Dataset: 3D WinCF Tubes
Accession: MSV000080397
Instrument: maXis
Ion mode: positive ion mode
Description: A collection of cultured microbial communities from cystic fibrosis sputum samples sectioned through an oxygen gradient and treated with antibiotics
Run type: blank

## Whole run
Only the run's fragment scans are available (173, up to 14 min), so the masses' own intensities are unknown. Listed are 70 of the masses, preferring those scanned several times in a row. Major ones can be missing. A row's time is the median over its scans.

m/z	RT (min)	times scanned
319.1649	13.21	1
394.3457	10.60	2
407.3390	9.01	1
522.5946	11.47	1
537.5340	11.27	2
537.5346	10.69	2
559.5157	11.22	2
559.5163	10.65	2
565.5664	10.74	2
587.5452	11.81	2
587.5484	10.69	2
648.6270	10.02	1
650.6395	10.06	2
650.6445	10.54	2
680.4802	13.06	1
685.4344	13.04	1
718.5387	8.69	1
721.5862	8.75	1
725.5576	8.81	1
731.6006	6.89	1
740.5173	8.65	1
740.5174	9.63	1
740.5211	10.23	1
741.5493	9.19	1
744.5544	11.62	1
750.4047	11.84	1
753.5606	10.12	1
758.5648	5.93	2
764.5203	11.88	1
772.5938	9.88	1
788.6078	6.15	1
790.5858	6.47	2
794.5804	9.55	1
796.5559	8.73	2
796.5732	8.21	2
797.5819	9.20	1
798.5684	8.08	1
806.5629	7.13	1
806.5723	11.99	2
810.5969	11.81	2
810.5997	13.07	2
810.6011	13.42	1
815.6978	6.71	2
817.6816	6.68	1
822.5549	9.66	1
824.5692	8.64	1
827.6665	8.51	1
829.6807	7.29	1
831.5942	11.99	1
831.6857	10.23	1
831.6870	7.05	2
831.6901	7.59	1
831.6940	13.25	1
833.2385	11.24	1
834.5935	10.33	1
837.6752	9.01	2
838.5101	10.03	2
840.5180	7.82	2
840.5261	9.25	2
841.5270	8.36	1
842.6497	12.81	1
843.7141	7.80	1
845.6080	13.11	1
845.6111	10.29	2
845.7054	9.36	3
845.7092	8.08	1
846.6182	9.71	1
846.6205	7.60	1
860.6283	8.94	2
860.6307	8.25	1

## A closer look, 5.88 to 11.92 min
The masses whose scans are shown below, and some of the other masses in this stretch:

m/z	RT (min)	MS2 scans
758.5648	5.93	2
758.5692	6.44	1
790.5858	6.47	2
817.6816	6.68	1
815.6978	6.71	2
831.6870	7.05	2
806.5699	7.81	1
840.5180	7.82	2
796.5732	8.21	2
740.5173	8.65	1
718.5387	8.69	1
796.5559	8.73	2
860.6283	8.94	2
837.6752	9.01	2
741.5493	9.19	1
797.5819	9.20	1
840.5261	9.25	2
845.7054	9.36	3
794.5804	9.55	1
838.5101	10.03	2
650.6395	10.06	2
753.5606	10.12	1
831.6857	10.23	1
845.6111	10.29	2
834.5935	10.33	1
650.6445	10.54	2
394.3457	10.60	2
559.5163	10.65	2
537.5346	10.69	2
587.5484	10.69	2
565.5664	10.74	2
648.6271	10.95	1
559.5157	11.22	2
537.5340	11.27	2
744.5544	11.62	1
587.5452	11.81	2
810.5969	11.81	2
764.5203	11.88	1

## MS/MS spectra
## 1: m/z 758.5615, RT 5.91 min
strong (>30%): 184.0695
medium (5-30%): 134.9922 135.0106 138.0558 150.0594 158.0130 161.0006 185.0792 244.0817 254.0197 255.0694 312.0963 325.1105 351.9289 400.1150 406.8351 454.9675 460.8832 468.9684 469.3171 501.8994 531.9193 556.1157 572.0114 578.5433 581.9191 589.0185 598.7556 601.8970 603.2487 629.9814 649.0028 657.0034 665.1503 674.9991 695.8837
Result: Tentative composition C42H81NO8P+. This scan alone may not settle the call.

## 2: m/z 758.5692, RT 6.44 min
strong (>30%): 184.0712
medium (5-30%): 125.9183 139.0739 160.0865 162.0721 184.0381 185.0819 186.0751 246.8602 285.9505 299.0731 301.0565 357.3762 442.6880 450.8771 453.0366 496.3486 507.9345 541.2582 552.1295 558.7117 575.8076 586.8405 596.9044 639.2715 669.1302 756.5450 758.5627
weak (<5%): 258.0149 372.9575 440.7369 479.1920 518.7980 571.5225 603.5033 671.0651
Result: Fragments are those of a phosphatidylcholine. Mass fits PC 34:2, C42H80NO8P, as [M+H]+.
Peaks: 139.0739 C8H11O2+; 184.0381 C11H6NO2+; 258.0149 C9H9NO6P+; 758.5627 C42H81NO8P+ (precursor)

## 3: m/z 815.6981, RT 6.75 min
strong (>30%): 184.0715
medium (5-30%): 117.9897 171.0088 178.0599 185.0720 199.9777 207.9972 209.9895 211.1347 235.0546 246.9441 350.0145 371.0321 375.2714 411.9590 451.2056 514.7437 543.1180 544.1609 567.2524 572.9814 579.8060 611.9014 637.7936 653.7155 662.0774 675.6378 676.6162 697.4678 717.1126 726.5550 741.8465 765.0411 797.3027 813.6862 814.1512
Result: Fragments are those of a sphingomyelin. Mass fits SM 42:1;O2, C47H95N2O6P, as [M+H]+.

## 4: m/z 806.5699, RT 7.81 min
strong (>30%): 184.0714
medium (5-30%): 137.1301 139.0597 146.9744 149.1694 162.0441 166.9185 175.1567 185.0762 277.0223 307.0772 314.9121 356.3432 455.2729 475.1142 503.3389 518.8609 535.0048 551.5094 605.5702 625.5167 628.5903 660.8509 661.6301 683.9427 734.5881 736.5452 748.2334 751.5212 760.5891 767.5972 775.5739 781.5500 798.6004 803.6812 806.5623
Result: Fragments are those of a phosphatidylcholine. Mass fits PC 38:6, C46H80NO8P, as [M+H]+.
Peaks: 139.0597 C4H11O5+; 455.2729 C21H44O8P+; 751.5212 C43H76O8P+ (loss of C3H5N); 806.5623 C46H81NO8P+ (precursor)

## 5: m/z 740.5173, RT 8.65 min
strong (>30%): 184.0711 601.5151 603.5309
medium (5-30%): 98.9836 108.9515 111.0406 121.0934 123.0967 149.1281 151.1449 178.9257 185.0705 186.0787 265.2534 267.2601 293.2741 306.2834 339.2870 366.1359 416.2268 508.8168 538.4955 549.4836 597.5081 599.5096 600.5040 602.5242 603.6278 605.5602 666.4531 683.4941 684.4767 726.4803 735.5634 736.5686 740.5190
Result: Composition C39H76NNaO8P+; not identified further. This ion alone may not settle the call. (p = 0.94).
Peaks: 111.0406 C4H8NaO2+; 265.2534 C18H33O+; 600.5040 C33H72NNaO4P+; 601.5151 C37H70NaO4+; 602.5242 C35H73NO4P+; 603.5309 C37H72NaO4+; 740.5190 C39H76NNaO8P+ (precursor)

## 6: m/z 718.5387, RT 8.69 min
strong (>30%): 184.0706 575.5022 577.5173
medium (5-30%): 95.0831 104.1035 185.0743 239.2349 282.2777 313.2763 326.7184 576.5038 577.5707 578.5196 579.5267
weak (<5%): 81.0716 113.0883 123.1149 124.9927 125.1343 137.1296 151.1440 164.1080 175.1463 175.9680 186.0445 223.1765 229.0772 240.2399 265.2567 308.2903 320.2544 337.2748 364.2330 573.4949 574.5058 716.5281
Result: Composition C39H77NO8P+; not identified further. (p = 0.99).
Peaks: 175.1463 C13H19+; 239.2349 C16H31O+; 282.2777 C18H36NO+; 575.5022 C37H67O4+; 577.5173 C37H69O4+

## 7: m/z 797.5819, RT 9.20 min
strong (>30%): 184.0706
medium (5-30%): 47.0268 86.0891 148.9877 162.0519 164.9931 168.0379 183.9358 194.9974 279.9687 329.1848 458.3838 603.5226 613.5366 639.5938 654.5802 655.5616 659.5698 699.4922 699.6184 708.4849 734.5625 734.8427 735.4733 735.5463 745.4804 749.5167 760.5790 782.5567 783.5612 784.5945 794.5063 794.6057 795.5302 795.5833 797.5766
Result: Tentative composition C44H82N2O8P+.

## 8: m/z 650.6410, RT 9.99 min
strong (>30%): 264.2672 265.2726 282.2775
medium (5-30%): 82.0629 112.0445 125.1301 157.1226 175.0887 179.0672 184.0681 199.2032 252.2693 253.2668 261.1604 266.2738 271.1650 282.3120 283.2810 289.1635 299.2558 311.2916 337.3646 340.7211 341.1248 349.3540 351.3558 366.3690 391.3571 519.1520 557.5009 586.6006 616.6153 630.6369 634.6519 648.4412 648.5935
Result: The fragments point to ceramide: Cer 18:1;O2/24:0, C42H83NO3, [M+H]+. Double-bond positions are not determined.
Peaks: 157.1226 C9H17O2+; 199.2032 C13H27O+; 252.2693 C17H34N+; 264.2672 C18H34N+; 282.2775 C18H36NO+; 299.2558 C18H35O3+; 311.2916 C20H39O2+; 366.3690 C24H48NO+

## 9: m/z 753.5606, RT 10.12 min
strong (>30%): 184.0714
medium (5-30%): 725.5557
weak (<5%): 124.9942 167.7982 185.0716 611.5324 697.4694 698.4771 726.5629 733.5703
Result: Tentative composition C43H79NO7P+.

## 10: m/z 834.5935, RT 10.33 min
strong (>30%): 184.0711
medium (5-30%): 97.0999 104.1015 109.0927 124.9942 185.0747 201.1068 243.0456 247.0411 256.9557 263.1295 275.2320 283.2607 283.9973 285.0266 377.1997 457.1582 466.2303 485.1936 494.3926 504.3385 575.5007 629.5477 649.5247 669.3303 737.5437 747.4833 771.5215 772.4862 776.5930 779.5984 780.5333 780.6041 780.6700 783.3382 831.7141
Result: Tentative composition C48H85NO8P+. This scan alone may not settle the call.

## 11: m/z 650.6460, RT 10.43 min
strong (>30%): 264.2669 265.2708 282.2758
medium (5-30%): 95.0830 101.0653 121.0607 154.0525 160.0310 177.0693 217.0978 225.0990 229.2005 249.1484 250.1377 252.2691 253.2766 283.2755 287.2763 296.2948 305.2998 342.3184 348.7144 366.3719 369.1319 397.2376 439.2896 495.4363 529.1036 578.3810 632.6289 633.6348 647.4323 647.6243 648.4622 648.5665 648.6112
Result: Level 3: Cer 18:1;O2/24:0 | C42H83NO3 | [M+H]+.
Peaks: 252.2691 C17H34N+; 264.2669 C18H34N+; 282.2758 C18H36NO+; 296.2948 C19H38NO+; 366.3719 C24H48NO+; 632.6289 C42H82NO2+ (loss of H2O)

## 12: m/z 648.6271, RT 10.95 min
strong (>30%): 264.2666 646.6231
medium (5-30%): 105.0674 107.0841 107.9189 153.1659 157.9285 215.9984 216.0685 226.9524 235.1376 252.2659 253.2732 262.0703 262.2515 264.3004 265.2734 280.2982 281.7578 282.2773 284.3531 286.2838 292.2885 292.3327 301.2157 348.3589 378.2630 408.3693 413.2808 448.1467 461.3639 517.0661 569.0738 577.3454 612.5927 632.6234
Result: [M+H]+ of Cer 18:1;O2/24:1, C42H81NO3 (rule-based lipid annotation).
Peaks: 107.0841 C8H11+; 252.2659 C17H34N+; 262.2515 C18H32N+; 264.2666 C18H34N+; 280.2982 C19H38N+; 282.2773 C18H36NO+; 348.3589 C24H46N+

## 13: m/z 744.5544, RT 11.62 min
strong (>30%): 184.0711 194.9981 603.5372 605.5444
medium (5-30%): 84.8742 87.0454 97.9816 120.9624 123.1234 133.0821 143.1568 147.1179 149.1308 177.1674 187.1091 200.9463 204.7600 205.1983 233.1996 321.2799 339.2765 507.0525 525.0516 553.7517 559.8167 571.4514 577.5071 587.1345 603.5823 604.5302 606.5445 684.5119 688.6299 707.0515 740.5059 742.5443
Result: Tentative composition C41H79NO8P+.

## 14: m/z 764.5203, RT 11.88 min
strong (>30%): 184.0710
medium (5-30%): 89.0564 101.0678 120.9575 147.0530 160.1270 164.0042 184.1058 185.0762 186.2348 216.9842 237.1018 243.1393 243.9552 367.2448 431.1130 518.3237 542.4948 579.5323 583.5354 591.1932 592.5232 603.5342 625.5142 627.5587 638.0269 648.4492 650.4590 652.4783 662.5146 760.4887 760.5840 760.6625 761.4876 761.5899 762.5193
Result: Tentative composition C43H75NO8P+. (p = 0.78).
Peaks: 243.1393 C16H19O2+; 367.2448 C21H35O5+; 518.3237 C26H49NO7P+; 579.5323 C37H71O4+; 603.5342 C39H71O4+

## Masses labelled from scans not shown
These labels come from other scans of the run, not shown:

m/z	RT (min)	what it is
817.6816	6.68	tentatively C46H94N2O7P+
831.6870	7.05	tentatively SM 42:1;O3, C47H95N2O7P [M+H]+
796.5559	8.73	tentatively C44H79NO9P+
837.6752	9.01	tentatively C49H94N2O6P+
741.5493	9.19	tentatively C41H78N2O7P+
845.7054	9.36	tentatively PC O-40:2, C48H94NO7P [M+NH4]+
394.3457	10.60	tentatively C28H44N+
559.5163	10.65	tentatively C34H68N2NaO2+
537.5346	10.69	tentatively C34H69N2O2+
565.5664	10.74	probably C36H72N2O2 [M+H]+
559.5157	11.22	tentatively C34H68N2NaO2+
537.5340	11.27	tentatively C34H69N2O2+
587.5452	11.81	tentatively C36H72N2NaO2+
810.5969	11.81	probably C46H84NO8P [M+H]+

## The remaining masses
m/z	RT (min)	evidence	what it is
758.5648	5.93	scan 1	tentatively C42H81NO8P+
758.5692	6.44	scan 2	PC 34:2, C42H80NO8P [M+H]+
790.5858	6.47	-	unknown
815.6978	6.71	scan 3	SM 42:1;O2, C47H95N2O6P [M+H]+
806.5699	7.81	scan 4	PC 38:6, C46H80NO8P [M+H]+
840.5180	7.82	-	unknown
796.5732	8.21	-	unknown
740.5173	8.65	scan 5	probably C39H76NNaO8P+
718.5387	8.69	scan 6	C39H77NO8P+
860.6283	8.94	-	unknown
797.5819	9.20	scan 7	tentatively C44H82N2O8P+
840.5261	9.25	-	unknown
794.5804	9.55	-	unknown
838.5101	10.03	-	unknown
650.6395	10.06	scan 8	Cer 18:1;O2/24:0, C42H83NO3 [M+H]+
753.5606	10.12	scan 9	perhaps an isotope peak of C43H79NO7P+
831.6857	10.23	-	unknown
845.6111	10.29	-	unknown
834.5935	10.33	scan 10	tentatively C48H85NO8P+
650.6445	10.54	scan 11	Cer 18:1;O2/24:0, C42H83NO3 [M+H]+
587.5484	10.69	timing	probably [M+Na]+ of the molecule that gives 565.5664 (C36H72N2O2)
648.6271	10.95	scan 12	Cer 18:1;O2/24:1, C42H81NO3 [M+H]+
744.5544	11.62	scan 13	tentatively C41H79NO8P+
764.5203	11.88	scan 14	tentatively C43H75NO8P+

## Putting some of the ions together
- At 10.74 min, 2 masses probably come from one molecule, C36H72N2O2: 565.5664 [M+H]+ and 587.5484 [M+Na]+.